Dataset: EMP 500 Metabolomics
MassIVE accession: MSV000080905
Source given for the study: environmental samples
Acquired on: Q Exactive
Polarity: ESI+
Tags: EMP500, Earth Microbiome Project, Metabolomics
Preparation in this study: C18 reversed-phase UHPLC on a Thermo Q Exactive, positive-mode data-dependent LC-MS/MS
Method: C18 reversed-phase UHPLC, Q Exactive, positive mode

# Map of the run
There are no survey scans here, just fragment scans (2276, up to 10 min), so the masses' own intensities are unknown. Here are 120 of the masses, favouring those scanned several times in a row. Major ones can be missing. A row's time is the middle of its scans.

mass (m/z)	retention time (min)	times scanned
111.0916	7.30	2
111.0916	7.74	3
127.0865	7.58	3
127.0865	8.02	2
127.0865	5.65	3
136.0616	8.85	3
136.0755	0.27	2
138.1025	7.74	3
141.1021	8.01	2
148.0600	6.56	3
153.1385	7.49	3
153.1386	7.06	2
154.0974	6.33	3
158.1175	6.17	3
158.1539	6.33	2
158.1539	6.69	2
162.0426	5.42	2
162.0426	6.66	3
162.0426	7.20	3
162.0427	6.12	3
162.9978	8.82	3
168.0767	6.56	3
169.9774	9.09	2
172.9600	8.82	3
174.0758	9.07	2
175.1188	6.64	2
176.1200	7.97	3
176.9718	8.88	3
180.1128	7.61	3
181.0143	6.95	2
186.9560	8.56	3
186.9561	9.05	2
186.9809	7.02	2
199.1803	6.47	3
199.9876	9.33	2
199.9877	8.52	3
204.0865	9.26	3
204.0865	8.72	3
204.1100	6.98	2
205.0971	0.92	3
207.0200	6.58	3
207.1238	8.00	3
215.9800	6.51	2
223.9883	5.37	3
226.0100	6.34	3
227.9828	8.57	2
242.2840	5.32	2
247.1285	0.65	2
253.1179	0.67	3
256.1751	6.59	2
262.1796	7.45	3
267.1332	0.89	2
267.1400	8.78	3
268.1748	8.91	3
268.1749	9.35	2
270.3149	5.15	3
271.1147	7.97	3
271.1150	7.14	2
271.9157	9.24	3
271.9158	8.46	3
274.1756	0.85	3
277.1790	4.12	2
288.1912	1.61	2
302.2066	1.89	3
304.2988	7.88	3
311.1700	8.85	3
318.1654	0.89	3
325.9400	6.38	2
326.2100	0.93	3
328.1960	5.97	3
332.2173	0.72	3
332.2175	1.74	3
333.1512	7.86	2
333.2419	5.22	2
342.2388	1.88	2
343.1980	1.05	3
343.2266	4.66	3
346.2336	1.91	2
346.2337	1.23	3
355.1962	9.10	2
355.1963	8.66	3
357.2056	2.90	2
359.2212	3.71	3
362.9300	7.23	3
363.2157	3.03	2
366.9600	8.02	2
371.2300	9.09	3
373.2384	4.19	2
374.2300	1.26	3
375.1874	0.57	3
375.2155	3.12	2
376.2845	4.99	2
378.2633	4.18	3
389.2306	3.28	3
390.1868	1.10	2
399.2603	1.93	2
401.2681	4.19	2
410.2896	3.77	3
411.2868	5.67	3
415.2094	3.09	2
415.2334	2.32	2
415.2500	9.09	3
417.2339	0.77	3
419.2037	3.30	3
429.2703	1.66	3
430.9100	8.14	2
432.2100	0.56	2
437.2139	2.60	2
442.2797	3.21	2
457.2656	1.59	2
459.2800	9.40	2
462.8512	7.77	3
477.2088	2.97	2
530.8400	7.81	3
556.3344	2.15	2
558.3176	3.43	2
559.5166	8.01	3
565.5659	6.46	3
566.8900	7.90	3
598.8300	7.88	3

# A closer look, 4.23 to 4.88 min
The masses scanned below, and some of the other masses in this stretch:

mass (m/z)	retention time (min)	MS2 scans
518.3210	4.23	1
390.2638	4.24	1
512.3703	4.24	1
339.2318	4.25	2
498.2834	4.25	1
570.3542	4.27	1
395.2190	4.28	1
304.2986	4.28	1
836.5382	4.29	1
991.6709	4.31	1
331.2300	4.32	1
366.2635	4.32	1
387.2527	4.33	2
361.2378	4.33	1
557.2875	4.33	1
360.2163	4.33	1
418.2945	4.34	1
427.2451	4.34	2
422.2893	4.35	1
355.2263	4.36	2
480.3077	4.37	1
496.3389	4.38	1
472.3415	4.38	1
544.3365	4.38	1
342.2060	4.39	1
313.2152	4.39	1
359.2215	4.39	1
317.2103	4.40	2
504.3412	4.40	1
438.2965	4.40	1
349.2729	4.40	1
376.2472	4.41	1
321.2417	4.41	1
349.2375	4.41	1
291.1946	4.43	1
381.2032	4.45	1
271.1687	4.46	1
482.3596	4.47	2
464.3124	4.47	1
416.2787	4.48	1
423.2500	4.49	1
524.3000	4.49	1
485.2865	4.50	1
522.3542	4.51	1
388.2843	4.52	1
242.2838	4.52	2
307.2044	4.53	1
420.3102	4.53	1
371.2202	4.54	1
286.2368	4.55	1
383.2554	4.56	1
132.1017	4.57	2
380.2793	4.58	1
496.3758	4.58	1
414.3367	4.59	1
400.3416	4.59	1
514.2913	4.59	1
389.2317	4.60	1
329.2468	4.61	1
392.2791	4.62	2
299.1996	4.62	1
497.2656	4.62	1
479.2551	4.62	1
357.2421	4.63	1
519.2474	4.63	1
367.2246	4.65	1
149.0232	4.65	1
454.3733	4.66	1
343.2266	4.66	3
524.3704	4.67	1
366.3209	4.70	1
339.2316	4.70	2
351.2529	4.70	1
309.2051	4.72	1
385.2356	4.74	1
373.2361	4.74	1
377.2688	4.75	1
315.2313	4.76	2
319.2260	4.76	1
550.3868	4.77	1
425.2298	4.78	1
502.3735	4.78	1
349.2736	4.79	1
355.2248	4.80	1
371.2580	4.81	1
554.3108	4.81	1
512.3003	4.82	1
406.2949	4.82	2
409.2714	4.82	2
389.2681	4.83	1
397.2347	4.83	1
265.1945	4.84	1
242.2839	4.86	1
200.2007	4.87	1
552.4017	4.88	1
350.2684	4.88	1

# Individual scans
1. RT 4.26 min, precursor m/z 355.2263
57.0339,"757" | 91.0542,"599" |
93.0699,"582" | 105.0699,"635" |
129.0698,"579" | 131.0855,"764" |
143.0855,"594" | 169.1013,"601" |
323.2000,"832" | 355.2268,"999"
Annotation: Composition C23H31O3+; not identified further.
Peak assignments: 57.0339 = C3H5O+; 91.0542 = C7H7+; 93.0699 = C7H9+; 105.0699 = C8H9+; 129.0698 = C10H9+; 131.0855 = C10H11+; 143.0855 = C11H11+; 169.1013 = C13H13+; 323.2000 = C22H27O2+ loss of CH4O; 355.2268 = C23H31O3+ precursor

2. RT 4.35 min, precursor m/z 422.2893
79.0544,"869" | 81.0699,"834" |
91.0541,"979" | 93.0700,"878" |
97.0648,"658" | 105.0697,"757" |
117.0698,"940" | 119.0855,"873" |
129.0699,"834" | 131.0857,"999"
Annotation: Composition C24H40NO5+; not identified further.
Peak assignments: 79.0544 = C6H7+; 81.0699 = C6H9+; 91.0541 = C7H7+; 93.0700 = C7H9+; 97.0648 = C6H9O+; 105.0697 = C8H9+; 117.0698 = C9H9+; 119.0855 = C9H11+; 129.0699 = C10H9+; 131.0857 = C10H11+

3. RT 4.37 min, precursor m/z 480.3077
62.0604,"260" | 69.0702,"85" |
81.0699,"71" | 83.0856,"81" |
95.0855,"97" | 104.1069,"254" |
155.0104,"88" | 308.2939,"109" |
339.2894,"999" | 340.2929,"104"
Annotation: Lipid: LPE 18:1 (C23H46NO7P, [M+H]+).
Peak assignments: 62.0604 = C2H8NO+; 69.0702 = C5H9+; 81.0699 = C6H9+; 83.0856 = C6H11+; 95.0855 = C7H11+; 155.0104 = C3H8O5P+; 308.2939 = C20H38NO+; 339.2894 = C21H39O3+

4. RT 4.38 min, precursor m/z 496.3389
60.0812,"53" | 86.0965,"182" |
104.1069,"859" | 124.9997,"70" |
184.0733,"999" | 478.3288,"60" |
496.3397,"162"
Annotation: lysophosphatidylcholine; LPC 16:0; C24H50NO7P; [M+H]+.
Peak assignments: 60.0812 = C3H10N+; 86.0965 = C5H12N+; 104.1069 = C5H14NO+; 124.9997 = C2H6O4P+; 184.0733 = C5H15NO4P+; 478.3288 = C24H49NO6P+ loss of H2O; 496.3397 = C24H51NO7P+ precursor

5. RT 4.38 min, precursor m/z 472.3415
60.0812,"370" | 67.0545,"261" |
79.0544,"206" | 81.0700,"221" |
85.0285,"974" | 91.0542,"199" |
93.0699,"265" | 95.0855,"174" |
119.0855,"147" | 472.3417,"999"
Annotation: Composition C29H46NO4+; not identified further. Class: Fatty Acyls.
Peak assignments: 60.0812 = C3H10N+; 67.0545 = C5H7+; 79.0544 = C6H7+; 81.0700 = C6H9+; 85.0285 = C4H5O2+; 91.0542 = C7H7+; 93.0699 = C7H9+; 95.0855 = C7H11+; 119.0855 = C9H11+; 472.3417 = C29H46NO4+ precursor

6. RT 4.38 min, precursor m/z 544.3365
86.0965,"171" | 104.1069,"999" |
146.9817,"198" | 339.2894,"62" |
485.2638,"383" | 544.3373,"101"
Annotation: Lipid LPC 18:1 (C26H52NO7P, [M+Na]+), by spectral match. The chain is known only by its carbons and double bonds. Belongs to lysophosphatidylcholine.
Peak assignments: 86.0965 = C5H12N+; 104.1069 = C5H14NO+; 146.9817 = C2H5NaO4P+; 339.2894 = C21H39O3+; 485.2638 = C23H43NaO7P+ loss of C3H9N; 544.3373 = C26H52NNaO7P+ precursor

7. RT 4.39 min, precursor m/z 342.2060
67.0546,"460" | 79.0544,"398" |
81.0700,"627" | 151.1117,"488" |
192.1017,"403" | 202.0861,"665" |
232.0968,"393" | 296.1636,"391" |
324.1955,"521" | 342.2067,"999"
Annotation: Composition C21H28NO3+; not identified further.
Peak assignments: 67.0546 = C5H7+; 79.0544 = C6H7+; 81.0700 = C6H9+; 151.1117 = C10H15O+; 192.1017 = C11H14NO2+; 202.0861 = C12H12NO2+; 232.0968 = C13H14NO3+; 296.1636 = C19H22NO2+ loss of C2H6O; 324.1955 = C21H26NO2+ loss of H2O; 342.2067 = C21H28NO3+ precursor

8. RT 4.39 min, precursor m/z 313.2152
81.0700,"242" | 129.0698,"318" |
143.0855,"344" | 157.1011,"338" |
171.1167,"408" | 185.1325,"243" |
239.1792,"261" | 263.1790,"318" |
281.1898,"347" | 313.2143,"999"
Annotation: Composition C21H29O2+; not identified further.
Peak assignments: 81.0700 = C6H9+; 129.0698 = C10H9+; 143.0855 = C11H11+; 157.1011 = C12H13+; 171.1167 = C13H15+; 185.1325 = C14H17+; 239.1792 = C18H23+ loss of C3H6O2; 263.1790 = C20H23+; 281.1898 = C20H25O+ loss of CH4O; 313.2143 = C21H29O2+ precursor

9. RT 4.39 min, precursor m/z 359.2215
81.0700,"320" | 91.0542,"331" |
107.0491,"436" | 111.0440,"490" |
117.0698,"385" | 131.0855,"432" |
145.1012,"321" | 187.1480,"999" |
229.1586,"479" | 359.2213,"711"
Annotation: Composition C22H31O4+; not identified further.
Peak assignments: 81.0700 = C6H9+; 91.0542 = C7H7+; 107.0491 = C7H7O+; 111.0440 = C6H7O2+; 117.0698 = C9H9+; 131.0855 = C10H11+; 145.1012 = C11H13+; 187.1480 = C14H19+; 229.1586 = C16H21O+; 359.2213 = C22H31O4+ precursor

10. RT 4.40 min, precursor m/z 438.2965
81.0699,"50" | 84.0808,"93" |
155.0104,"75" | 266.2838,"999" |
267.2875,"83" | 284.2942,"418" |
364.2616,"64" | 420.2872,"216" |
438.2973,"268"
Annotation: Tentative: LPE O-16:1 (C21H44NO6P, [M+H]+). Belongs to ether lysophosphatidylethanolamine.
Peak assignments: 81.0699 = C6H9+; 84.0808 = C5H10N+; 155.0104 = C3H8O5P+; 266.2838 = C18H36N+; 284.2942 = C18H38NO+; 364.2616 = C18H39NO4P+ loss of C3H6O2; 420.2872 = C21H43NO5P+ loss of H2O; 438.2973 = C21H45NO6P+ precursor

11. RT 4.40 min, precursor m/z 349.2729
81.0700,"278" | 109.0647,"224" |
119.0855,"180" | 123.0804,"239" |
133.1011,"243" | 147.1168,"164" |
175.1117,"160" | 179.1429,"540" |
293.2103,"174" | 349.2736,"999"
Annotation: C22H37O3+; most likely C22H36O3 as [M+H]+. No structure assigned.
Peak assignments: 81.0700 = C6H9+; 109.0647 = C7H9O+; 119.0855 = C9H11+; 123.0804 = C8H11O+; 133.1011 = C10H13+; 147.1168 = C11H15+; 175.1117 = C12H15O+; 179.1429 = C12H19O+; 293.2103 = C18H29O3+ loss of C4H8; 349.2736 = C22H37O3+ precursor
Chance of each structure for C22H36O3 [M+H]+: 12,15-Epoxy-13,14-dimethyleicosa-10,12,14-trienoic acid, CCCCCc1oc(C=CCCCCCCCCC(=O)O)c(C)c1C (44%); CCCCCC(O)C=CC1CC2CC(C2)C1CC=CCCCC(=O)O (5%); not listed (51%)

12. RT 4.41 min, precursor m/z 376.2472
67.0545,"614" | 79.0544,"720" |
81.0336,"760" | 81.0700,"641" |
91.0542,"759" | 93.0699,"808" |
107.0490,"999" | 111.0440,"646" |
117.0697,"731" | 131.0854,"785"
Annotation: Composition C22H34NO4+; not identified further.
Peak assignments: 67.0545 = C5H7+; 79.0544 = C6H7+; 81.0336 = C5H5O+; 81.0700 = C6H9+; 91.0542 = C7H7+; 93.0699 = C7H9+; 107.0490 = C7H7O+; 111.0440 = C6H7O2+; 117.0697 = C9H9+; 131.0854 = C10H11+

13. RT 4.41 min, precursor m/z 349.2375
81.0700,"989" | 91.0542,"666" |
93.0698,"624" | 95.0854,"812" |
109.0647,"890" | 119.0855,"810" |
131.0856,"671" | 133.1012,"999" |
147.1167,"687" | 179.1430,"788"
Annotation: Composition C21H33O4+; not identified further.
Peak assignments: 81.0700 = C6H9+; 91.0542 = C7H7+; 93.0698 = C7H9+; 95.0854 = C7H11+; 109.0647 = C7H9O+; 119.0855 = C9H11+; 131.0856 = C10H11+; 133.1012 = C10H13+; 147.1167 = C11H15+; 179.1430 = C12H19O+

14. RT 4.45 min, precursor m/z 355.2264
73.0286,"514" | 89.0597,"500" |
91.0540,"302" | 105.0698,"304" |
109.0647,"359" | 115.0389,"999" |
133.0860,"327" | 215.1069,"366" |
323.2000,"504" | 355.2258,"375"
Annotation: Composition C23H31O3+; not identified further.
Peak assignments: 73.0286 = C3H5O2+; 91.0540 = C7H7+; 105.0698 = C8H9+; 109.0647 = C7H9O+; 115.0389 = C5H7O3+; 215.1069 = C14H15O2+; 323.2000 = C22H27O2+ loss of CH4O; 355.2258 = C23H31O3+ precursor

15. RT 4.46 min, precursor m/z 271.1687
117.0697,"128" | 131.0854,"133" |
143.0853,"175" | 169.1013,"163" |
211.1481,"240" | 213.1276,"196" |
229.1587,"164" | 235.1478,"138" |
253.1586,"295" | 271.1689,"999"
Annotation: Composition C18H23O2+; not identified further.
Peak assignments: 117.0697 = C9H9+; 131.0854 = C10H11+; 143.0853 = C11H11+; 169.1013 = C13H13+; 211.1481 = C16H19+ loss of C2H4O2; 213.1276 = C15H17O+ loss of C3H6O; 229.1587 = C16H21O+ loss of C2H2O; 235.1478 = C18H19+ loss of 2 H2O; 253.1586 = C18H21O+ loss of H2O; 271.1689 = C18H23O2+ precursor

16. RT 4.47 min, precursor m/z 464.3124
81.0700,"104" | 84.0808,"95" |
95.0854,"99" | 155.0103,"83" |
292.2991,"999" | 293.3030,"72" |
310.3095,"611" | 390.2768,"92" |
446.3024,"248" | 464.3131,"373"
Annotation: C23H47NO6P+; most likely C23H46NO6P as [M+H]+. No structure assigned. Class: Glycerophospholipids.
Peak assignments: 81.0700 = C6H9+; 84.0808 = C5H10N+; 95.0854 = C7H11+; 155.0103 = C3H8O5P+; 292.2991 = C20H38N+; 310.3095 = C20H40NO+; 390.2768 = C20H41NO4P+ loss of C3H6O2; 446.3024 = C23H45NO5P+ loss of H2O; 464.3131 = C23H47NO6P+ precursor
Chance of each structure for C23H46NO6P [M+H]+: CCCCCC=CCC=CCCCCCCCCNCCOP(=O)(O)OCC(O)CO (in silico) (13%); not listed (87%)

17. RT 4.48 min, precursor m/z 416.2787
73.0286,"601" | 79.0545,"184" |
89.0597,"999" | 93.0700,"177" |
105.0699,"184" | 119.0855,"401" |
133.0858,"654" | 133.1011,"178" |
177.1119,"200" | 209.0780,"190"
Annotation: C25H38NO4+; most likely C25H34O4 as [M+NH4]+. No structure assigned.
Peak assignments: 73.0286 = C3H5O2+; 79.0545 = C6H7+; 93.0700 = C7H9+; 105.0699 = C8H9+; 119.0855 = C9H11+; 133.1011 = C10H13+

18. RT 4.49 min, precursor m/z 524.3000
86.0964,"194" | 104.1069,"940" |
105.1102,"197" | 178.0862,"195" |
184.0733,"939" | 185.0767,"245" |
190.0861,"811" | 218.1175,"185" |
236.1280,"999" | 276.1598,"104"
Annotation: Fragments with one fitting formula: 104.1069 C5H14NO+, 86.0964 C5H12N+. Commonly read as 104.1069 (choline), though other structures fit. No formula scored well. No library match.

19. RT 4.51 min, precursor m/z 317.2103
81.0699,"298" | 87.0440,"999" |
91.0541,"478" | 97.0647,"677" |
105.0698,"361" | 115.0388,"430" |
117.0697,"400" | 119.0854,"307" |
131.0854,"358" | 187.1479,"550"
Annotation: Composition C20H29O3+; not identified further.
Peak assignments: 81.0699 = C6H9+; 87.0440 = C4H7O2+; 91.0541 = C7H7+; 97.0647 = C6H9O+; 105.0698 = C8H9+; 115.0388 = C5H7O3+; 117.0697 = C9H9+; 119.0854 = C9H11+; 131.0854 = C10H11+; 187.1479 = C14H19+

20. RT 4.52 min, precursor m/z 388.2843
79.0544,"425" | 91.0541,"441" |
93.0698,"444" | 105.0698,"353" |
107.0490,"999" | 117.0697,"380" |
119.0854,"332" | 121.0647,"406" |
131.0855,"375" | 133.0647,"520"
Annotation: Composition C24H38NO3+; not identified further.
Peak assignments: 79.0544 = C6H7+; 91.0541 = C7H7+; 93.0698 = C7H9+; 105.0698 = C8H9+; 107.0490 = C7H7O+; 117.0697 = C9H9+; 119.0854 = C9H11+; 121.0647 = C8H9O+; 131.0855 = C10H11+; 133.0647 = C9H9O+

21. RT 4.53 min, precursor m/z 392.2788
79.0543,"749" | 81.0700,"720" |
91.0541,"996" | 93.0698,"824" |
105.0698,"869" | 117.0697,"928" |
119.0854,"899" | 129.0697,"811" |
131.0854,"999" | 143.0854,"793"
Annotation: C23H38NO4+; most likely C23H34O4 as [M+NH4]+. No structure assigned.
Peak assignments: 79.0543 = C6H7+; 81.0700 = C6H9+; 91.0541 = C7H7+; 93.0698 = C7H9+; 105.0698 = C8H9+; 117.0697 = C9H9+; 119.0854 = C9H11+; 129.0697 = C10H9+; 131.0854 = C10H11+; 143.0854 = C11H11+

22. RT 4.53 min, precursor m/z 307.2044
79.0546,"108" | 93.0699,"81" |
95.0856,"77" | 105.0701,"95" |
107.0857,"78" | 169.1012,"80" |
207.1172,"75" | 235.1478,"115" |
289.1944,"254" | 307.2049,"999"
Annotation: Composition C22H27O+; not identified further.
Peak assignments: 79.0546 = C6H7+; 93.0699 = C7H9+; 95.0856 = C7H11+; 105.0701 = C8H9+; 107.0857 = C8H11+; 169.1012 = C13H13+; 207.1172 = C16H15+; 235.1478 = C18H19+ loss of C4H8O; 289.1944 = C22H25+ loss of H2O; 307.2049 = C22H27O+ precursor

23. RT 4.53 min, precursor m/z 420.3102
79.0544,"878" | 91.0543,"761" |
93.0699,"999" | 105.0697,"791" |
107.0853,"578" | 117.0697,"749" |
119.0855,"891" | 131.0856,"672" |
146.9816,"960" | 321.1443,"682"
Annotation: C25H42NO4+; most likely C25H38O4 as [M+NH4]+. No structure assigned.
Peak assignments: 79.0544 = C6H7+; 91.0543 = C7H7+; 93.0699 = C7H9+; 105.0697 = C8H9+; 107.0853 = C8H11+; 117.0697 = C9H9+; 119.0855 = C9H11+; 131.0856 = C10H11+

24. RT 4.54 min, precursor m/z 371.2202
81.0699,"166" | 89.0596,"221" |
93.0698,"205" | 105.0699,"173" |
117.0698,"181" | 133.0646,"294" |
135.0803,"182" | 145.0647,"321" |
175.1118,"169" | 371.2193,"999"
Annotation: Fragments with one fitting formula: 135.0803 C9H11O+, 117.0698 C9H9+, 105.0699 C8H9+, 93.0698 C7H9+, 89.0596 C4H9O2+, 81.0699 C6H9+. Commonly read as 89.0596 (polyethylene glycol unit), though other structures fit. No formula scored well. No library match. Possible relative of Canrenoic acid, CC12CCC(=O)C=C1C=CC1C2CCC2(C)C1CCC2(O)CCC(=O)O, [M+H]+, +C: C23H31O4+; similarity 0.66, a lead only.

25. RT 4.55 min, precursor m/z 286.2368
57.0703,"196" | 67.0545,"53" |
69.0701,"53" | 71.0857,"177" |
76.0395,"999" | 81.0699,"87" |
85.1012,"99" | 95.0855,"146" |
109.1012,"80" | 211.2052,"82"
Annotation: C16H31NO3, seen as [M+H]+. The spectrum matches Gly-C14:0, N(CC(=O)O)C(=O)CCCCCCCCCCCCC (MSI level 2). The spectrum does not place double bonds or branches. (Carboxylic acids and derivatives).
Peak assignments: 57.0703 = C4H9+; 67.0545 = C5H7+; 69.0701 = C5H9+; 71.0857 = C5H11+; 76.0395 = C2H6NO2+; 81.0699 = C6H9+; 85.1012 = C6H13+; 95.0855 = C7H11+; 109.1012 = C8H13+

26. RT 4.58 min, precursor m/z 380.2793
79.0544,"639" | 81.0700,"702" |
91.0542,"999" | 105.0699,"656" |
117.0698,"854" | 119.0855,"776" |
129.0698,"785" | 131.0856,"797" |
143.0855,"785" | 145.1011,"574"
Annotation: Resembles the [M+H-H2O]+ spectrum of Prostaglandin E2 Ethanolamide (CCCCCC(O)C=CC1C(O)CC(=O)C1CC=CCCCC(=O)NCCO, m/z 378.2639); the precursor differs by +H2. (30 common, 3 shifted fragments) That gives C22H38NO4+. Treat the relationship as a lead only.
Peak assignments: 79.0544 = C6H7+; 81.0700 = C6H9+; 91.0542 = C7H7+; 105.0699 = C8H9+; 117.0698 = C9H9+; 119.0855 = C9H11+; 129.0698 = C10H9+; 131.0856 = C10H11+; 143.0855 = C11H11+; 145.1011 = C11H13+

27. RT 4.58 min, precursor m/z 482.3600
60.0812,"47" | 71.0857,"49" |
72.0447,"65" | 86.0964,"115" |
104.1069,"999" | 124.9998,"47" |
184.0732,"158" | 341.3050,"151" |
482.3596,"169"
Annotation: Lipid LPC O-16:0 (C24H52NO6P, [M+H]+), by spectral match. (ether lysophosphatidylcholine).
Peak assignments: 60.0812 = C3H10N+; 71.0857 = C5H11+; 86.0964 = C5H12N+; 104.1069 = C5H14NO+; 124.9998 = C2H6O4P+; 184.0732 = C5H15NO4P+; 482.3596 = C24H53NO6P+ precursor

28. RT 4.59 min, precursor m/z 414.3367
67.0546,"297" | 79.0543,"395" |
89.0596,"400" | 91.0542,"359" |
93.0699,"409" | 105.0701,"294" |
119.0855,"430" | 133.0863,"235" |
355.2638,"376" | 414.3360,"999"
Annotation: Probably FA 22:6 ester of choline, C27H44NO2, as [M]+.
Peak assignments: 67.0546 = C5H7+; 79.0543 = C6H7+; 91.0542 = C7H7+; 93.0699 = C7H9+; 105.0701 = C8H9+; 119.0855 = C9H11+; 355.2638 = C24H35O2+ loss of C3H9N; 414.3360 = C27H44NO2+ precursor

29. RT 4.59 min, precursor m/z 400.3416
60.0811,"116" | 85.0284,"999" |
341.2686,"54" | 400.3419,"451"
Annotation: Composition C23H46NO4+; not identified further. Class: Fatty Acyls.
Peak assignments: 60.0811 = C3H10N+; 85.0284 = C4H5O2+; 341.2686 = C20H37O4+ loss of C3H9N; 400.3419 = C23H46NO4+ precursor

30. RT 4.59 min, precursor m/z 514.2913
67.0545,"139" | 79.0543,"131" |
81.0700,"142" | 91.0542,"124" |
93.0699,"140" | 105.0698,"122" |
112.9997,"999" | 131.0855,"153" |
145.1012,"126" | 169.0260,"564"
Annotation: Candidate ion formulas, none certain: C26H45NO7P+, score 0.70. The first would be C26H44NO7P as [M+H]+. Assuming C26H45NO7P+: fragments: 169.0260 C4H10O5P+, 145.1012 C11H13+, 131.0855 C10H11+, 112.9997 CH6O4P+, 105.0698 C8H9+, 93.0699 C7H9+, 91.0542 C7H7+, 81.0700 C6H9+, 79.0543 C6H7+, 67.0545 C5H7+. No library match. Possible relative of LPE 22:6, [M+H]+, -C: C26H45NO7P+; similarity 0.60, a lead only.

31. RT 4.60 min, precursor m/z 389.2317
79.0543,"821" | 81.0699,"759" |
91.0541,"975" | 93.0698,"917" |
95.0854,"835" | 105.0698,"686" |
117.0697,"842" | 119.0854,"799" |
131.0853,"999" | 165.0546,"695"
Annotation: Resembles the [M+H]+ spectrum of Corticosterone (CC12CCC(=O)C=C1CCC1C2C(O)CC2(C)C(C(=O)CO)CCC12, m/z 347.2217); the precursor differs by +C2H2O. (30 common, 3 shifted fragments) Ion C23H33O5+, neutral C23H32O5. The scaffold is a hypothesis.
Peak assignments: 79.0543 = C6H7+; 81.0699 = C6H9+; 91.0541 = C7H7+; 93.0698 = C7H9+; 95.0854 = C7H11+; 105.0698 = C8H9+; 117.0697 = C9H9+; 119.0854 = C9H11+; 131.0853 = C10H11+

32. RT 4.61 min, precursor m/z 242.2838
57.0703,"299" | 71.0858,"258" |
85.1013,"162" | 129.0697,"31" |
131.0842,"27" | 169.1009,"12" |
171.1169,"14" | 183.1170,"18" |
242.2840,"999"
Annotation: Composition C16H36N+; not identified further. Class: Organonitrogen compounds.
Peak assignments: 57.0703 = C4H9+; 71.0858 = C5H11+; 85.1013 = C6H13+; 242.2840 = C16H36N+ precursor

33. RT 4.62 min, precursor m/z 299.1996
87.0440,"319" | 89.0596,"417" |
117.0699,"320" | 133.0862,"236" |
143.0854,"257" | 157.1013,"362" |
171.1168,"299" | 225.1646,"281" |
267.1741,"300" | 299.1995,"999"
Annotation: Composition C20H27O2+; not identified further.
Peak assignments: 87.0440 = C4H7O2+; 117.0699 = C9H9+; 143.0854 = C11H11+; 157.1013 = C12H13+; 171.1168 = C13H15+; 225.1646 = C17H21+ loss of C3H6O2; 267.1741 = C19H23O+ loss of CH4O; 299.1995 = C20H27O2+ precursor

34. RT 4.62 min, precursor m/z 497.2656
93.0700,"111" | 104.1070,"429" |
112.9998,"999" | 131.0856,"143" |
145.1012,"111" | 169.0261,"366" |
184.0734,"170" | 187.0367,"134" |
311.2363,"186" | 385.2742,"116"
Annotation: Fragments with one fitting formula: 145.1012 C11H13+, 131.0856 C10H11+, 104.1070 C5H14NO+, 93.0700 C7H9+. Commonly read as 104.1070 (choline), though other structures fit. No formula scored well. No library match.

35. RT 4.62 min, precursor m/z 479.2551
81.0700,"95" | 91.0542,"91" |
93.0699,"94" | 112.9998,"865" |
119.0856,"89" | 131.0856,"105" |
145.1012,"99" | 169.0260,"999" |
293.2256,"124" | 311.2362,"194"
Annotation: Fragments with one fitting formula: 145.1012 C11H13+, 131.0856 C10H11+, 119.0856 C9H11+, 93.0699 C7H9+, 91.0542 C7H7+, 81.0700 C6H9+. Candidate ion formulas, none certain: C26H40O6P+, score 0.41. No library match.

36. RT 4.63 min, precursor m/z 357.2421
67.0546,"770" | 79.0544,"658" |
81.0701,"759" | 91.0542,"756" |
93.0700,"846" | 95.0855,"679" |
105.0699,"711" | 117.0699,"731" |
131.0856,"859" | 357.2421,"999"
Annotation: Composition C23H33O3+; not identified further.
Peak assignments: 67.0546 = C5H7+; 79.0544 = C6H7+; 81.0701 = C6H9+; 91.0542 = C7H7+; 93.0700 = C7H9+; 95.0855 = C7H11+; 105.0699 = C8H9+; 117.0699 = C9H9+; 131.0856 = C10H11+; 357.2421 = C23H33O3+ precursor

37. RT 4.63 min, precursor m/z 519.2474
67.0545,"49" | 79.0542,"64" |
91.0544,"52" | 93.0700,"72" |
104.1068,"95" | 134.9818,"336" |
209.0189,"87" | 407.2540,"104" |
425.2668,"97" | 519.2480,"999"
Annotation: Fragments with one fitting formula: 104.1068 C5H14NO+, 93.0700 C7H9+, 91.0544 C7H7+, 79.0542 C6H7+, 67.0545 C5H7+. Commonly read as 104.1068 (choline), 91.0544 (benzyl or tropylium), though other structures fit. No formula scored well. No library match.

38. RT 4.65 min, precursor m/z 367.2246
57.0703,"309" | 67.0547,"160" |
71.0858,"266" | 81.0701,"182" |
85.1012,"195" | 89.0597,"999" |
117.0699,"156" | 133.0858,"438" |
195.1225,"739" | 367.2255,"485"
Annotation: Tentative composition C17H36O6P+. This spectrum alone may not be enough to confirm it.
Peak assignments: 57.0703 = C4H9+; 67.0547 = C5H7+; 71.0858 = C5H11+; 81.0701 = C6H9+; 85.1012 = C6H13+; 89.0597 = C4H9O2+; 117.0699 = C9H9+; 133.0858 = C6H13O3+; 367.2255 = C17H36O6P+ precursor

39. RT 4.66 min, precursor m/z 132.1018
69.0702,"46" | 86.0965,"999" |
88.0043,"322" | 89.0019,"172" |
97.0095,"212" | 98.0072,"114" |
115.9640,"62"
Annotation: C6H14NO2+; most likely C6H13NO2 as [M+H]+. No structure assigned. Class: Carboxylic acids and derivatives.
Peak assignments: 69.0702 = C5H9+ loss of CH5NO2; 86.0965 = C5H12N+ loss of CH2O2
Chance of each structure for C6H13NO2 [M+H]+: Leucine, CC(C)CC(N)C(=O)O (13%); Isoleucine, CCC(C)C(N)C(=O)O (6%); Norleucine, CCCCC(N)C(=O)O (4%); not listed (77%)

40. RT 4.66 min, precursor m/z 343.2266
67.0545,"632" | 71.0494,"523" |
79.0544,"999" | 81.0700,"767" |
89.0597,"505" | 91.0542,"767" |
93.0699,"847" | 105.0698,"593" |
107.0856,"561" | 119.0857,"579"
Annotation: Composition C22H31O3+; not identified further.
Peak assignments: 67.0545 = C5H7+; 71.0494 = C4H7O+; 79.0544 = C6H7+; 81.0700 = C6H9+; 91.0542 = C7H7+; 93.0699 = C7H9+; 105.0698 = C8H9+; 107.0856 = C8H11+; 119.0857 = C9H11+

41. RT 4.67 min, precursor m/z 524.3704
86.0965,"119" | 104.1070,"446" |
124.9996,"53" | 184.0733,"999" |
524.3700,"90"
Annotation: [M+H]+ of LPC 18:0, C26H54NO7P (rule-based lipid annotation).
Peak assignments: 86.0965 = C5H12N+; 104.1070 = C5H14NO+; 124.9996 = C2H6O4P+; 184.0733 = C5H15NO4P+; 524.3700 = C26H55NO7P+ precursor

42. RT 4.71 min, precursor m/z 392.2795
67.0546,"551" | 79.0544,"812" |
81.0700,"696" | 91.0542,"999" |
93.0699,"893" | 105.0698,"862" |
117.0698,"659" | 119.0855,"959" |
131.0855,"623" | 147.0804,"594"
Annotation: C23H38NO4+; most likely C23H34O4 as [M+NH4]+. No structure assigned.
Peak assignments: 67.0546 = C5H7+; 79.0544 = C6H7+; 81.0700 = C6H9+; 91.0542 = C7H7+; 93.0699 = C7H9+; 105.0698 = C8H9+; 117.0698 = C9H9+; 119.0855 = C9H11+; 131.0855 = C10H11+; 147.0804 = C10H11O+

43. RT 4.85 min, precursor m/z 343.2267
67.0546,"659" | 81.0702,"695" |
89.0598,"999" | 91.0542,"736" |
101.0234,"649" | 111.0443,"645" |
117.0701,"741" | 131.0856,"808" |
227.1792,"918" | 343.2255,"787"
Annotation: Composition C22H31O3+; not identified further.
Peak assignments: 67.0546 = C5H7+; 81.0702 = C6H9+; 91.0542 = C7H7+; 101.0234 = C4H5O3+; 111.0443 = C6H7O2+; 117.0701 = C9H9+; 131.0856 = C10H11+; 227.1792 = C17H23+; 343.2255 = C22H31O3+ precursor

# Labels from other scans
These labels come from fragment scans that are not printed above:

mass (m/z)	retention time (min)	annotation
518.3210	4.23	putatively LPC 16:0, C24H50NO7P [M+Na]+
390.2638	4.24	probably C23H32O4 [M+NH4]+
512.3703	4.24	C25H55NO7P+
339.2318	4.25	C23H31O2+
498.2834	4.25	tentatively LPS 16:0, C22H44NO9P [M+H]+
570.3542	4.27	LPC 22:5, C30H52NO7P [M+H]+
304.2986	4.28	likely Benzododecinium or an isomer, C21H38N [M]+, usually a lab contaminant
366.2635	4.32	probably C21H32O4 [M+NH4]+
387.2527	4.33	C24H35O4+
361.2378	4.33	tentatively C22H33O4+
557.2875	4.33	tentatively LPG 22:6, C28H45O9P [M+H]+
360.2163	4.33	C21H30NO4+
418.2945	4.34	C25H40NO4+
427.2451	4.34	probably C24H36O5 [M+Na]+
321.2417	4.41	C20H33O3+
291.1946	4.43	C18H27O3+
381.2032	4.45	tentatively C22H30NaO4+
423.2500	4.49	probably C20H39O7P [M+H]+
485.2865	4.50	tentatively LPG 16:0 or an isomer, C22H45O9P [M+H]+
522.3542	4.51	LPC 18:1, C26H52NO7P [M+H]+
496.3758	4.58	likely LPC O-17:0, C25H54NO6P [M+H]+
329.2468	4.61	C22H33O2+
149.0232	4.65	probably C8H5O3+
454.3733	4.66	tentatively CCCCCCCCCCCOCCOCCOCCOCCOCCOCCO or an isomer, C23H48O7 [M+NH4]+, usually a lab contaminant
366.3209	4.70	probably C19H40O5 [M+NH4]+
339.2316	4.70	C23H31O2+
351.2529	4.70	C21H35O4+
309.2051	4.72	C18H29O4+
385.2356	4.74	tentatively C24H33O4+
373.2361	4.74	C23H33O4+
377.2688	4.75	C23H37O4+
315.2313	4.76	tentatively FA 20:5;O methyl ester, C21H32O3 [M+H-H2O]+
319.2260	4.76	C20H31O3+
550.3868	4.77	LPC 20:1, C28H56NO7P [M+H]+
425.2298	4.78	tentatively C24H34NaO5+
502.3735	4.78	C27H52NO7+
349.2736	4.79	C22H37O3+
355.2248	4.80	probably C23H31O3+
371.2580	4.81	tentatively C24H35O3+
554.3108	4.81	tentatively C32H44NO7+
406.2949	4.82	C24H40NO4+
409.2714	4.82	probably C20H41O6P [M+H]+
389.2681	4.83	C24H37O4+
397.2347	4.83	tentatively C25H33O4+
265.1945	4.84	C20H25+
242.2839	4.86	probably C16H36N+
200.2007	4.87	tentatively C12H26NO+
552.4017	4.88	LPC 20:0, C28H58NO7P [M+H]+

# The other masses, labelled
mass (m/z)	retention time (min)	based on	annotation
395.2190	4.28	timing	probably [M+Na]+ of the molecule that gives 390.2638 (C23H32O4)
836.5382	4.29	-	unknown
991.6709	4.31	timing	probably [2M+H]+ of the molecule that gives 496.3389 (LPC 16:0)
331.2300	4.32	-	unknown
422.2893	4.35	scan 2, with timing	probably [M+NH4]+ of the molecule that gives 427.2451 (C24H36O5)
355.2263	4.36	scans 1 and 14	C23H31O3+
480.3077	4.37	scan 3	LPE 18:1, C23H46NO7P [M+H]+
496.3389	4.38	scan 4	LPC 16:0, C24H50NO7P [M+H]+
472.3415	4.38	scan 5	C29H46NO4+
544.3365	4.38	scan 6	putatively LPC 18:1, C26H52NO7P [M+Na]+
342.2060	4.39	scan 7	C21H28NO3+
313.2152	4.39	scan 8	C21H29O2+
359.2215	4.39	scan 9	C22H31O4+
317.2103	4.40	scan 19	C20H29O3+
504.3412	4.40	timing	probably [M+Na]+ of the molecule that gives 482.3596 (putatively LPC O-16:0)
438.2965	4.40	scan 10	tentatively LPE O-16:1 or an isomer, C21H44NO6P [M+H]+
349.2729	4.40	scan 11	probably C22H36O3 [M+H]+
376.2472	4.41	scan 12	C22H34NO4+
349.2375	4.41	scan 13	C21H33O4+
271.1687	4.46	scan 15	C18H23O2+
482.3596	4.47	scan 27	putatively LPC O-16:0, C24H52NO6P [M+H]+
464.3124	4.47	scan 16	probably C23H46NO6P [M+H]+
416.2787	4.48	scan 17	probably C25H34O4 [M+NH4]+
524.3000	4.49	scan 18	unknown
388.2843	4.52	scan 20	C24H38NO3+
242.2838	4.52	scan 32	C16H36N+
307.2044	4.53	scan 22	C22H27O+
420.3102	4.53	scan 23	probably C25H38O4 [M+NH4]+
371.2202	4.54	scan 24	unknown
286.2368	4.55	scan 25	putatively Gly-C14:0 or an isomer, C16H31NO3 [M+H]+
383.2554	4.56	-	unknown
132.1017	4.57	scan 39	probably C6H13NO2 [M+H]+
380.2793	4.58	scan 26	C22H38NO4+
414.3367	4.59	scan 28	likely FA 22:6 ester of choline, C27H44NO2 [M]+
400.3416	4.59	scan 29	C23H46NO4+
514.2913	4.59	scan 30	unknown
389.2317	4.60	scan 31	probably C23H32O5 [M+H]+
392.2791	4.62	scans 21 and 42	probably C23H34O4 [M+NH4]+
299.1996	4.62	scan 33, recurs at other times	C20H27O2+ (perhaps background, or a peak's tail)
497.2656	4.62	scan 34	unknown
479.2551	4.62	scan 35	unknown
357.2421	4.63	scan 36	C23H33O3+
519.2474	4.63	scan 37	unknown
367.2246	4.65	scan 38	tentatively C17H36O6P+
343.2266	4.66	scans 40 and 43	C22H31O3+
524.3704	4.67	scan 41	LPC 18:0, C26H54NO7P [M+H]+
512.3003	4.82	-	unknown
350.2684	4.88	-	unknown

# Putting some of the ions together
- At 4.24 min, 2 masses probably come from one molecule, C23H32O4: 390.2638 [M+NH4]+ and 395.2190 [M+Na]+.
- At 4.34 min, 2 masses probably come from one molecule, C24H36O5: 427.2451 [M+Na]+ and 422.2893 [M+NH4]+.
- At 4.38 min, 2 masses probably come from one molecule, LPC 16:0 (C24H50NO7P): 496.3389 [M+H]+ and 991.6709 [2M+H]+.
- At 4.47 min, 2 masses probably come from one molecule, putatively LPC O-16:0 (C24H52NO6P): 482.3596 [M+H]+ and 504.3412 [M+Na]+.